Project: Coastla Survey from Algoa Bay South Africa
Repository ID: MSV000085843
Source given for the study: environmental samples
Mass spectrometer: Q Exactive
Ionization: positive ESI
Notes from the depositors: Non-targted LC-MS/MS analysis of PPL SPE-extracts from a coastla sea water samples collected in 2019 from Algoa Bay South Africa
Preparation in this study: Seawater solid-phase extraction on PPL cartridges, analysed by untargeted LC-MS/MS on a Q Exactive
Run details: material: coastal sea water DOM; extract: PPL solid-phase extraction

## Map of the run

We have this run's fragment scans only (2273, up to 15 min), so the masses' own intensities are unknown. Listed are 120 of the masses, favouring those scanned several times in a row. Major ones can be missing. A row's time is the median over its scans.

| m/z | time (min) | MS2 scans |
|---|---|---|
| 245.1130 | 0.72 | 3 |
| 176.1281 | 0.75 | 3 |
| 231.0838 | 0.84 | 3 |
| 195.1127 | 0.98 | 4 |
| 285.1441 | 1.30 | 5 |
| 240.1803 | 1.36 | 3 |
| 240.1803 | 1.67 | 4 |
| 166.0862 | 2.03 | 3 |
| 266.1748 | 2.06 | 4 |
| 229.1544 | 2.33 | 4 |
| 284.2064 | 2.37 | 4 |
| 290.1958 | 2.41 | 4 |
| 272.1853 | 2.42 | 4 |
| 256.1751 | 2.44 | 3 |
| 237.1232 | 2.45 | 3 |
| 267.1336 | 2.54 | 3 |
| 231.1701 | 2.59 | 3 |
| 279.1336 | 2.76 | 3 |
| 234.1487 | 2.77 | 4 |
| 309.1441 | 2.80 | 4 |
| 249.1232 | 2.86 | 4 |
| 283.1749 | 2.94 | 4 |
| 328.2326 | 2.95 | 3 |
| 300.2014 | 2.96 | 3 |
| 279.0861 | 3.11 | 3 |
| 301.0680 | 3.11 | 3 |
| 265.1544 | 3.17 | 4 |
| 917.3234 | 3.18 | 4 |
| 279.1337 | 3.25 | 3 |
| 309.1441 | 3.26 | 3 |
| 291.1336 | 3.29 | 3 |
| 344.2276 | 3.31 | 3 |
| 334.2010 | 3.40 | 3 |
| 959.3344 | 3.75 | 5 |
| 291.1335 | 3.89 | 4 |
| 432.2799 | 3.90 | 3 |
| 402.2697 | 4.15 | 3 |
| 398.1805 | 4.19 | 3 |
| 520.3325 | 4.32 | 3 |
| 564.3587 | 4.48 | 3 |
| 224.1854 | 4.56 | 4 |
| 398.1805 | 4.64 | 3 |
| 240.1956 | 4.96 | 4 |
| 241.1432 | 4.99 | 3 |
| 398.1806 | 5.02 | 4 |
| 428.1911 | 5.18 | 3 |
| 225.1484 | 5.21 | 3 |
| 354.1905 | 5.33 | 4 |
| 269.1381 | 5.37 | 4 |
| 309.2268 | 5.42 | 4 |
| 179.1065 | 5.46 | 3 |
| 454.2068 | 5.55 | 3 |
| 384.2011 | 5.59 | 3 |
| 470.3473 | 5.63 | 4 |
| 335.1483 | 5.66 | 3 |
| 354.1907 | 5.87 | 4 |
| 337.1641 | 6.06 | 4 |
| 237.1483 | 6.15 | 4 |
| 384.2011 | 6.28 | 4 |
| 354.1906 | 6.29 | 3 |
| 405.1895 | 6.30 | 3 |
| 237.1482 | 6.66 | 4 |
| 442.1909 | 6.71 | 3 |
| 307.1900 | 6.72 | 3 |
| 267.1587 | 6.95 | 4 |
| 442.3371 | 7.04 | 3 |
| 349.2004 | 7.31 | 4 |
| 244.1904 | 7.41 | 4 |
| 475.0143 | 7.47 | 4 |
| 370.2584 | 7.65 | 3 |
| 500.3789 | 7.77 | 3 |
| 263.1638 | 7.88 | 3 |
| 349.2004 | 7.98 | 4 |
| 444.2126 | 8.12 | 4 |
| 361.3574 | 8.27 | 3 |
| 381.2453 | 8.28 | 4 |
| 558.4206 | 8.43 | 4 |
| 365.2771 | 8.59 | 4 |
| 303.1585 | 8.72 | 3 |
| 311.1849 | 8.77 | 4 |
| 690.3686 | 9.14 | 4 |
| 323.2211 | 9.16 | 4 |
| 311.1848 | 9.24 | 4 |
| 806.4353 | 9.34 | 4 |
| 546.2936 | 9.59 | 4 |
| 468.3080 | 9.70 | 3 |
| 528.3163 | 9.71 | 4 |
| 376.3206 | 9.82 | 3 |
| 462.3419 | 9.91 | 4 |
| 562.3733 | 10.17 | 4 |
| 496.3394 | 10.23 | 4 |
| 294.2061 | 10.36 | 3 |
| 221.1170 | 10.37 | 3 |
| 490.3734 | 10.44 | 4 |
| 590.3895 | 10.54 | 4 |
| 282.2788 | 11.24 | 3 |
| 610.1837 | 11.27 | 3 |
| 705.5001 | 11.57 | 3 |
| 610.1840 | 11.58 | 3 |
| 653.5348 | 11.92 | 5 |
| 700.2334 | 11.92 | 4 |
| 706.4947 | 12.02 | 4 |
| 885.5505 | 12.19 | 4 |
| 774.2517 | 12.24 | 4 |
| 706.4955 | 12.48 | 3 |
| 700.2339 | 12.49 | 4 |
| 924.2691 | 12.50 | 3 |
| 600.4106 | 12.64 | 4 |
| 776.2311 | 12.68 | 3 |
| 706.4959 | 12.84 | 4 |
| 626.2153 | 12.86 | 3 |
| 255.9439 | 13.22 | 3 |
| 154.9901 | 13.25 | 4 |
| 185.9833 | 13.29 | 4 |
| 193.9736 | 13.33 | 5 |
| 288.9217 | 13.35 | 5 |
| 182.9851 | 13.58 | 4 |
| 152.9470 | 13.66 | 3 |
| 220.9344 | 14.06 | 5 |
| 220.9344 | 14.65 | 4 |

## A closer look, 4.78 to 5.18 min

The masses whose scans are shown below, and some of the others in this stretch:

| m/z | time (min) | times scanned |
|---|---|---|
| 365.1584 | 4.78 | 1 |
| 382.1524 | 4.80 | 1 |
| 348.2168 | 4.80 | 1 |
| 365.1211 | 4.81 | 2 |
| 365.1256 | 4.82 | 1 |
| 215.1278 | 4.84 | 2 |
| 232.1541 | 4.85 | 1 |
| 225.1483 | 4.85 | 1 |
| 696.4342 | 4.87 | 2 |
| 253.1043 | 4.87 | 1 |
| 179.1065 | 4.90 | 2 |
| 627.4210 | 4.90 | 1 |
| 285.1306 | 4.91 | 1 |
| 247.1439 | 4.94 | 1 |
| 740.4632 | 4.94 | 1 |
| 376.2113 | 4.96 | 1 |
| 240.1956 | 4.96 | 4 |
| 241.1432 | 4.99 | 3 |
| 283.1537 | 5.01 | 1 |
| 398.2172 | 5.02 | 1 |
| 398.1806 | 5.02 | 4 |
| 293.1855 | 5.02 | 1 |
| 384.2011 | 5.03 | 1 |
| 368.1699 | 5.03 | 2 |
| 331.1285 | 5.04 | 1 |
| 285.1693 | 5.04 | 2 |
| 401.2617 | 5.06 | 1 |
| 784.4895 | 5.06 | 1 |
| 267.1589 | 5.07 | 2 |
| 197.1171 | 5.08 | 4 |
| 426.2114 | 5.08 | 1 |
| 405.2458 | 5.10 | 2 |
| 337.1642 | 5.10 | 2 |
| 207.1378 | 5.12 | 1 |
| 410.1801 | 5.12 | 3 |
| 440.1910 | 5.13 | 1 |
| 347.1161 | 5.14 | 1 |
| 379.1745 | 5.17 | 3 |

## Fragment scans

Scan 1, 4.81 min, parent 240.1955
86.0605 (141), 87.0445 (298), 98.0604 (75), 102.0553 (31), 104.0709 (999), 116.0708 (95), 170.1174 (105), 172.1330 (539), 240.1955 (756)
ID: Likely formula C14H25NO2 ([M+H]+, ion C14H26NO2+). Confidence 0.93.
Peak assignments: 86.0605 C4H8NO+; 87.0445 C4H7O2+; 98.0604 C5H8NO+; 104.0709 C4H10NO2+; 116.0708 C5H10NO2+; 170.1174 C9H16NO2+; 172.1330 C9H18NO2+; 240.1955 C14H26NO2+ (precursor)
Chance of each structure for C14H25NO2 [M+H]+: 11% CC(C)=CCN(CC=C(C)C)CCCC(=O)O (in silico); 89% none of these

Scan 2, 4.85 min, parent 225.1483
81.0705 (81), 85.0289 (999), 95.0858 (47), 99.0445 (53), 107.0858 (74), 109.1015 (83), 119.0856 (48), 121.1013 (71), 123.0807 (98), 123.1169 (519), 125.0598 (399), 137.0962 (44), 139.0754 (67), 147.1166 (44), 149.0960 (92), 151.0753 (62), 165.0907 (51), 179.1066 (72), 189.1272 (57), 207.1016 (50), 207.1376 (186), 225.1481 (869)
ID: Ion formula C13H21O3+; adduct and structure open. Confidence 1.00.
Peak assignments: 81.0705 C6H9+; 85.0289 C4H5O2+; 95.0858 C7H11+; 99.0445 C5H7O2+; 107.0858 C8H11+; 109.1015 C8H13+; 119.0856 C9H11+; 121.1013 C9H13+; 123.0807 C8H11O+; 123.1169 C9H15+; 125.0598 C7H9O2+; 137.0962 C9H13O+; 139.0754 C8H11O2+; 147.1166 C11H15+; 149.0960 C10H13O+; 151.0753 C9H11O2+; 165.0907 C10H13O2+; 179.1066 C11H15O2+; 189.1272 C13H17O+; 207.1376 C13H19O2+; 225.1481 C13H21O3+ (precursor)

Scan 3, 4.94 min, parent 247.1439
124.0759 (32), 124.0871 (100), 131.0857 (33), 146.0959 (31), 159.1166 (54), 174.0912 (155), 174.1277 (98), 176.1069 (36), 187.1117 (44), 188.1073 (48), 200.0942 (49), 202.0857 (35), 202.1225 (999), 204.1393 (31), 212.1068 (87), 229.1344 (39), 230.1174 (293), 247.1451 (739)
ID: Ion formula C14H19N2O2+; adduct and structure open. Confidence 1.00.
Peak assignments: 159.1166 C12H15+; 174.0912 C11H12NO+; 174.1277 C12H16N+; 187.1117 C13H15O+; 188.1073 C12H14NO+; 202.1225 C13H16NO+; 212.1068 C14H14NO+; 230.1174 C14H16NO2+; 247.1451 C14H19N2O2+ (precursor)

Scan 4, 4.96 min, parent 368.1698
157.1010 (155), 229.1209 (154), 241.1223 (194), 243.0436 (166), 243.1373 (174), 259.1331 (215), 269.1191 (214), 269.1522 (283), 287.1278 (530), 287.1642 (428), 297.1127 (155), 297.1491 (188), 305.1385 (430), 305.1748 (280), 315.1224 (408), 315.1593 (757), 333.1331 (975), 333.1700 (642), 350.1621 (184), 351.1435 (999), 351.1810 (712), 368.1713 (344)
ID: Likely formula C18H22O7 ([M+NH4]+, ion C18H26NO7+). Confidence 0.96.
Peak assignments: 157.1010 C12H13+; 241.1223 C16H17O2+; 259.1331 C16H19O3+; 287.1278 C17H19O4+; 297.1127 C18H17O4+; 305.1385 C17H21O5+; 315.1224 C18H19O5+; 333.1331 C18H21O6+; 368.1713 C18H26NO7+ (precursor)

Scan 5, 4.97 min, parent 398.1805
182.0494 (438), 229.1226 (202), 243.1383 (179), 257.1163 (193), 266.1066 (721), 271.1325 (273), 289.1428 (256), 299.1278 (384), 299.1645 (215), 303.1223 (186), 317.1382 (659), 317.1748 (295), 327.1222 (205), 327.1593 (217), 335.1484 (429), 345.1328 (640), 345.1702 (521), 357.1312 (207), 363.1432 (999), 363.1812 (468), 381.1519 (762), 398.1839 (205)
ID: Likely formula C19H24O8 ([M+NH4]+, ion C19H28NO8+).

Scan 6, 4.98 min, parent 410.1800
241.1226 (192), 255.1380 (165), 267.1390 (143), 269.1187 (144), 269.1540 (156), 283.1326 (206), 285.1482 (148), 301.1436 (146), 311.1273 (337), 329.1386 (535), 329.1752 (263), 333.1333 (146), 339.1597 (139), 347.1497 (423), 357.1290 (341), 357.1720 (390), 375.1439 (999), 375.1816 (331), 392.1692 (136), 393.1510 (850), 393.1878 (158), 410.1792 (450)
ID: Likely formula C20H24O8 ([M+NH4]+, ion C20H28NO8+). Confidence 0.94.
Peak assignments: 241.1226 C16H17O2+; 255.1380 C17H19O2+; 267.1390 C18H19O2+; 269.1187 C17H17O3+; 269.1540 C18H21O2+; 283.1326 C18H19O3+; 285.1482 C18H21O3+; 301.1436 C18H21O4+; 329.1386 C19H21O5+; 333.1333 C18H21O6+; 347.1497 C19H23O6+; 375.1439 C20H23O7+; 410.1792 C20H28NO8+ (precursor)

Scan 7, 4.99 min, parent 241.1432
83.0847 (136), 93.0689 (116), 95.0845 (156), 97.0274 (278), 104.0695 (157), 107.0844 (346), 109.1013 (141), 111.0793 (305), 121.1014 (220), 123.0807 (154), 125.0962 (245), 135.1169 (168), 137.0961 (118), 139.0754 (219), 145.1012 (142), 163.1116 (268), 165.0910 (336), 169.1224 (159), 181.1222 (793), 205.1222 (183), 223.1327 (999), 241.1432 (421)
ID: Likely formula C13H20O4 ([M+H]+, ion C13H21O4+). Confidence 0.94.
Peak assignments: 109.1013 C8H13+; 121.1014 C9H13+; 123.0807 C8H11O+; 125.0962 C8H13O+; 135.1169 C10H15+; 137.0961 C9H13O+; 139.0754 C8H11O2+; 145.1012 C11H13+; 163.1116 C11H15O+; 165.0910 C10H13O2+; 169.1224 C10H17O2+; 181.1222 C11H17O2+; 205.1222 C13H17O2+; 223.1327 C13H19O3+; 241.1432 C13H21O4+ (precursor)

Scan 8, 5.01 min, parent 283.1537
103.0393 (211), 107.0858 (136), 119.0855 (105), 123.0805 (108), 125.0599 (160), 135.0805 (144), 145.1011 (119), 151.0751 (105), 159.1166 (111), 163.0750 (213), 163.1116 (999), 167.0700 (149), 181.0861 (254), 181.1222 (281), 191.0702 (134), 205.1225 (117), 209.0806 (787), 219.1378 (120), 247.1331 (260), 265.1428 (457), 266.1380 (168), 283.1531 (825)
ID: Likely formula C15H22O5 ([M+H]+, ion C15H23O5+). Confidence 0.95.
Peak assignments: 103.0393 C4H7O3+; 107.0858 C8H11+; 119.0855 C9H11+; 123.0805 C8H11O+; 125.0599 C7H9O2+; 135.0805 C9H11O+; 145.1011 C11H13+; 151.0751 C9H11O2+; 159.1166 C12H15+; 163.0750 C10H11O2+; 163.1116 C11H15O+; 167.0700 C9H11O3+; 181.0861 C10H13O3+; 181.1222 C11H17O2+; 205.1225 C13H17O2+; 209.0806 C11H13O4+; 219.1378 C14H19O2+; 247.1331 C15H19O3+; 283.1531 C15H23O5+ (precursor)
Chance of each structure for C15H22O5 [M+H]+: 25% artemisinin, CC1CCC2C(C)C(=O)OC3OC4(C)CCC1C32OO4; 9% CC1CCC2C(C)C(=O)OC23C2OOC(C)(CCC13)O2; 6% CC1CCC23OOC(C)(O2)C2OC3(C1)C(C)C(=O)C2C; 6% Pleurospiroketal E, CC1=C2CCC(C)(O)C(O)C2OC12OC(C)(C)CC2=O; 54% none of these

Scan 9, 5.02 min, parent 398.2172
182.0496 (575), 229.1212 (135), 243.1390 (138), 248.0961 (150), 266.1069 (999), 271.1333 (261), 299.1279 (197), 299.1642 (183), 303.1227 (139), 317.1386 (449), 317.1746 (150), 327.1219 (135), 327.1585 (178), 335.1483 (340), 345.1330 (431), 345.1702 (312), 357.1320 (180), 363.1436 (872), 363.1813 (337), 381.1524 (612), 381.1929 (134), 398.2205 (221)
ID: Mass differences fit NH3 to 381.1929, H2O + NH3 to 363.1813.

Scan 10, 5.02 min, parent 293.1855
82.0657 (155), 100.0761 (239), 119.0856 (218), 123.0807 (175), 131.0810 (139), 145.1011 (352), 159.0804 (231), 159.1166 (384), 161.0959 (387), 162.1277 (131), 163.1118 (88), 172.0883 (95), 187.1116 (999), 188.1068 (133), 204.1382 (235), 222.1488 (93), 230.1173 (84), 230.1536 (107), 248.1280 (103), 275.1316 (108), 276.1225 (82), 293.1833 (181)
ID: Tentative composition C16H25N2O3+. Confidence 0.82.
Peak assignments: 82.0657 C5H8N+; 100.0761 C5H10NO+; 119.0856 C9H11+; 123.0807 C8H11O+; 131.0810 C5H11N2O2+; 145.1011 C11H13+; 159.0804 C11H11O+; 159.1166 C12H15+; 161.0959 C11H13O+; 162.1277 C11H16N+; 163.1118 C11H15O+; 187.1116 C13H15O+; 188.1068 C12H14NO+; 204.1382 C13H18NO+; 222.1488 C13H20NO2+; 230.1173 C14H16NO2+; 230.1536 C15H20NO+; 248.1280 C14H18NO3+; 293.1833 C16H25N2O3+ (precursor)

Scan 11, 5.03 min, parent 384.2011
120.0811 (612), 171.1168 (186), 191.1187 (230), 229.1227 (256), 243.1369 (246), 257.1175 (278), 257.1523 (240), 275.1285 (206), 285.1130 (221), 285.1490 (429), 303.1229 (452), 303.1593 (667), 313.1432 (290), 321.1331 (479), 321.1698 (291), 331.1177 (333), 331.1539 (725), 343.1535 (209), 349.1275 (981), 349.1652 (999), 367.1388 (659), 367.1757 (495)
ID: Ion formula C19H30NO7+; adduct and structure open. Confidence 1.00.
Peak assignments: 171.1168 C13H15+; 257.1175 C16H17O3+; 275.1285 C16H19O4+; 285.1130 C17H17O4+; 285.1490 C18H21O3+; 303.1229 C17H19O5+; 303.1593 C18H23O4+; 313.1432 C19H21O4+; 321.1331 C17H21O6+; 321.1698 C18H25O5+; 331.1539 C19H23O5+; 349.1652 C19H25O6+; 367.1757 C19H27O7+

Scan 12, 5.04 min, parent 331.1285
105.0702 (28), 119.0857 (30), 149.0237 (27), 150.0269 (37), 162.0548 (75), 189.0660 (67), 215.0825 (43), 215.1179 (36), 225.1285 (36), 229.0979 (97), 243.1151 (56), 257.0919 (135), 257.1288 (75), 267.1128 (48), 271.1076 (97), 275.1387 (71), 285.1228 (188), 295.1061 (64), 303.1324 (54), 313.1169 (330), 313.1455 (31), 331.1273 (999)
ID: Mass differences fit CH2O2 to 285.1228, C2H4O2 to 271.1076, CH2O2 + H2O to 267.1128, C2H2O3 to 257.1288. Low-mass fragments fit 119.0857 C9H11+, 105.0702 C8H9+.

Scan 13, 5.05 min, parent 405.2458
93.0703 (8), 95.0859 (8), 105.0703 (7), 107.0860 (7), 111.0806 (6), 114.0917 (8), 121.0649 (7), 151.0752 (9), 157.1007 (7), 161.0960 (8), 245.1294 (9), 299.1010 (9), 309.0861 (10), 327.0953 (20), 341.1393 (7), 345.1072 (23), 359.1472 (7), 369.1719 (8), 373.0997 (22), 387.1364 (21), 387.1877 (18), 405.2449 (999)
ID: Tentative composition C18H38NaO8+. This ion alone may not settle the call.

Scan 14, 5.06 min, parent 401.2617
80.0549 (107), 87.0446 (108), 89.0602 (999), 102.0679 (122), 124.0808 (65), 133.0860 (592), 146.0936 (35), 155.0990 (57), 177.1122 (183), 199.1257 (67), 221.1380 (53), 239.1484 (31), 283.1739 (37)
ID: Low-mass fragments fit 133.0860 C6H13O3+, 89.0602 C4H9O2+, 87.0446 C4H7O2+. Often a marker: 133.0860 (polyethylene glycol unit), 89.0602 (polyethylene glycol unit); isomers are possible.

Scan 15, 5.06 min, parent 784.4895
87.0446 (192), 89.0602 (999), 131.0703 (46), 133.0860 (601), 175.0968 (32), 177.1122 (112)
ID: [M+NH4]+ of C34H70O18, probably HO-PEG17-OH, OCCOCCOCCOCCOCCOCCOCCOCCOCCOCCOCCOCCOCCOCCOCCOCCOCCO. Confidence 0.87.
Peak assignments: 87.0446 C4H7O2+; 89.0602 C4H9O2+ from *CCOCCO; 131.0703 C6H11O3+; 133.0860 C6H13O3+ from *CCOCCOCCO; 177.1122 C8H17O4+ from *CCOCCOCCOCCO
Chance of each structure for C34H70O18 [M+NH4]+: 87% HO-PEG17-OH, OCCOCCOCCOCCOCCOCCOCCOCCOCCOCCOCCOCCOCCOCCOCCOCCOCCO; 13% none of these

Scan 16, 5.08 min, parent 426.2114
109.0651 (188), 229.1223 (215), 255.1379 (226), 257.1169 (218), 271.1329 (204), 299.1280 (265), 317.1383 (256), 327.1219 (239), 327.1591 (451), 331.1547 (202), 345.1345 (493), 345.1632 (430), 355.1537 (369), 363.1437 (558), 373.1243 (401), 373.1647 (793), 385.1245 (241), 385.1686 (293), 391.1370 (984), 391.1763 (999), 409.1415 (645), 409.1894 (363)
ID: Mass differences fit H2O + NH3 to 391.1763. Low-mass fragments fit 109.0651 C7H9O+.

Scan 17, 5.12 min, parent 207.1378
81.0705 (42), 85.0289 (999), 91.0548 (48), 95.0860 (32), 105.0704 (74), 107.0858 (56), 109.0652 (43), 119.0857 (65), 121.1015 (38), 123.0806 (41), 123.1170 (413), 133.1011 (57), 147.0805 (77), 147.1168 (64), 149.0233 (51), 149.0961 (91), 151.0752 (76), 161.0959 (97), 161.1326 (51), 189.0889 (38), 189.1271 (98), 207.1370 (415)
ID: Ion formula C13H19O2+; adduct and structure open. Confidence 0.99.
Peak assignments: 81.0705 C6H9+; 85.0289 C4H5O2+; 91.0548 C7H7+; 105.0704 C8H9+; 107.0858 C8H11+; 109.0652 C7H9O+; 119.0857 C9H11+; 123.0806 C8H11O+; 123.1170 C9H15+; 133.1011 C10H13+; 147.0805 C10H11O+; 147.1168 C11H15+; 149.0961 C10H13O+; 151.0752 C9H11O2+; 161.0959 C11H13O+; 161.1326 C12H17+; 189.1271 C13H17O+; 207.1370 C13H19O2+ (precursor)

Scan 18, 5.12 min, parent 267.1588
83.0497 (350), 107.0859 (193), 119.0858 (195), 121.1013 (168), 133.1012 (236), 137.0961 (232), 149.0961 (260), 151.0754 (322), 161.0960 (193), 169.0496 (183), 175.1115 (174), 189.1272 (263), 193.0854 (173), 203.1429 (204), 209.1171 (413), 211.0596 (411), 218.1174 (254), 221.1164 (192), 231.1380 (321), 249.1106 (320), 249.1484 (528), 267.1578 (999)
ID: Mass differences fit H2O to 249.1484, 2 H2O to 231.1380, CH2O2 + H2O to 203.1429, C6H10O4 to 121.1013. Low-mass fragments fit 169.0496 C8H9O4+, 161.0960 C11H13O+, 149.0961 C10H13O+, 137.0961 C9H13O+, 133.1012 C10H13+, 121.1013 C9H13+, 119.0858 C9H11+, 107.0859 C8H11+, 83.0497 C5H7O+.

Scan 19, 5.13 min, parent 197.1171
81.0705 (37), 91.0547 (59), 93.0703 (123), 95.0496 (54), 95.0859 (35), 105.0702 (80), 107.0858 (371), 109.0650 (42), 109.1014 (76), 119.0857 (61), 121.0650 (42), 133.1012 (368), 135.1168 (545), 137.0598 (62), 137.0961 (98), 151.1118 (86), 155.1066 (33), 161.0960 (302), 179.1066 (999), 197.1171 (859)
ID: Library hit: Loliolide; C11H16O3; [M+H]+; OC1CC(C)(C)C2=CC(=O)OC2(C)C1.
Peak assignments: 81.0705 C6H9+; 91.0547 C7H7+; 93.0703 C7H9+; 95.0496 C6H7O+; 95.0859 C7H11+; 105.0702 C8H9+; 107.0858 C8H11+; 109.0650 C7H9O+; 109.1014 C8H13+; 119.0857 C9H11+; 121.0650 C8H9O+; 133.1012 C10H13+; 135.1168 C10H15+; 137.0598 C8H9O2+; 137.0961 C9H13O+; 151.1118 C10H15O+; 161.0960 C11H13O+; 179.1066 C11H15O2+; 197.1171 C11H17O3+ (precursor)

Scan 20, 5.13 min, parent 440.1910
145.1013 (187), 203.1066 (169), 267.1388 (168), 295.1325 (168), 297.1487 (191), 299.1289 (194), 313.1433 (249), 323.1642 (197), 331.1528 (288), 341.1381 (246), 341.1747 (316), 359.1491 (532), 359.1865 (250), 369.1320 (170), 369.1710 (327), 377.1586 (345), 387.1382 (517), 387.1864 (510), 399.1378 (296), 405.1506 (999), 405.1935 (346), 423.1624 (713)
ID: Ion formula C21H30NO9+; adduct and structure open. This scan alone may not settle the call.

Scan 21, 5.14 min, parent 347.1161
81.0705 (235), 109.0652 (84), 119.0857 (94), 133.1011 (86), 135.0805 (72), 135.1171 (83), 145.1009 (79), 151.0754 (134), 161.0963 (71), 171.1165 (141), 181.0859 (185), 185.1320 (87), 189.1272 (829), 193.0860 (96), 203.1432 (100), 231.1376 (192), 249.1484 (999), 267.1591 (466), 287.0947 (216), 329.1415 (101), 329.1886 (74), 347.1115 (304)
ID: Mass differences fit SO3 to 267.1591. Low-mass fragments fit 135.1171 C10H15+, 135.0805 C9H11O+, 133.1011 C10H13+, 119.0857 C9H11+, 109.0652 C7H9O+, 81.0705 C6H9+.

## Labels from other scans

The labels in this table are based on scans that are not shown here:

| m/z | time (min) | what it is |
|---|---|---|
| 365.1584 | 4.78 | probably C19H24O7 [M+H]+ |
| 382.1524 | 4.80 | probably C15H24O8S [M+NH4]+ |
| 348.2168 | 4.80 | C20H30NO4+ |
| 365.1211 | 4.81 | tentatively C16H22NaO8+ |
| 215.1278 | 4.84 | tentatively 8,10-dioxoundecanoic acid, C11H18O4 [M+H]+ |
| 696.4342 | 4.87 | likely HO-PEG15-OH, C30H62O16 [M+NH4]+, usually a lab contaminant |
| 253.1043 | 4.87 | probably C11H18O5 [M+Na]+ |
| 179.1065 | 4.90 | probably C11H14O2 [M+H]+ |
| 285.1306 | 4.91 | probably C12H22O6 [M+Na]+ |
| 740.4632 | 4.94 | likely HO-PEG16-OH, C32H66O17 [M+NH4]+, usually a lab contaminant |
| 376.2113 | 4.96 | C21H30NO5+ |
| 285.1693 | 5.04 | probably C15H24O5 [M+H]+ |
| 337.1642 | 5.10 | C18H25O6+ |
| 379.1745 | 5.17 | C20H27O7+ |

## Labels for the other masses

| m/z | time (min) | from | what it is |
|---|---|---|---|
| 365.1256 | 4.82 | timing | probably [M+H]+ of the molecule that gives 382.1524 (C15H24O8S) |
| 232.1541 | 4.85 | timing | probably [M+NH4]+ of the molecule that gives 215.1278 (tentatively 8,10-dioxoundecanoic acid) |
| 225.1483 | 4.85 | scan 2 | C13H21O3+ |
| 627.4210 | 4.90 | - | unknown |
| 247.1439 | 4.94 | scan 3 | C14H19N2O2+ |
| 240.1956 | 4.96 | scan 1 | probably C14H25NO2 [M+H]+ |
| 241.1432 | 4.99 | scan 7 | probably C13H20O4 [M+H]+ |
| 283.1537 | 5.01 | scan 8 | probably C15H22O5 [M+H]+ |
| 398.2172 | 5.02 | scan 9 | unknown |
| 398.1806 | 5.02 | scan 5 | probably C19H24O8 [M+NH4]+ |
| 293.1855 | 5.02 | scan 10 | tentatively C16H25N2O3+ |
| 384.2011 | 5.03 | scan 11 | C19H30NO7+ |
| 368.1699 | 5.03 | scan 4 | probably C18H22O7 [M+NH4]+ |
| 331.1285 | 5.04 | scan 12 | unknown |
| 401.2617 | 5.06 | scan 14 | unknown |
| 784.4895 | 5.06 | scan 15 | likely HO-PEG17-OH, C34H70O18 [M+NH4]+, usually a lab contaminant |
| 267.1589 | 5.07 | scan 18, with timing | probably [M+H-H2O]+ of the molecule that gives 285.1693 (C15H24O5) |
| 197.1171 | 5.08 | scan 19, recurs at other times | putatively Loliolide, C11H16O3 [M+H]+ (perhaps background, or a peak's tail) |
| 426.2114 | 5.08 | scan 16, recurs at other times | unknown (perhaps background, or a peak's tail) |
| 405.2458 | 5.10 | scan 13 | tentatively C18H38NaO8+ |
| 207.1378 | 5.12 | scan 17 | C13H19O2+ |
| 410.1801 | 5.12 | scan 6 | probably C20H24O8 [M+NH4]+ |
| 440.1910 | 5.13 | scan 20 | probably C21H30NO9+ |
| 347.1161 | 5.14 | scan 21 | unknown |

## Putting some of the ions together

- At 4.80 min, 2 masses probably come from one molecule, C15H24O8S: 382.1524 [M+NH4]+ and 365.1256 [M+H]+.
- At 4.84 min, 2 masses probably come from one molecule, tentatively 8,10-dioxoundecanoic acid (C11H18O4): 215.1278 [M+H]+ and 232.1541 [M+NH4]+.
- At 5.04 min, 2 masses probably come from one molecule, C15H24O5: 285.1693 [M+H]+ and 267.1589 [M+H-H2O]+.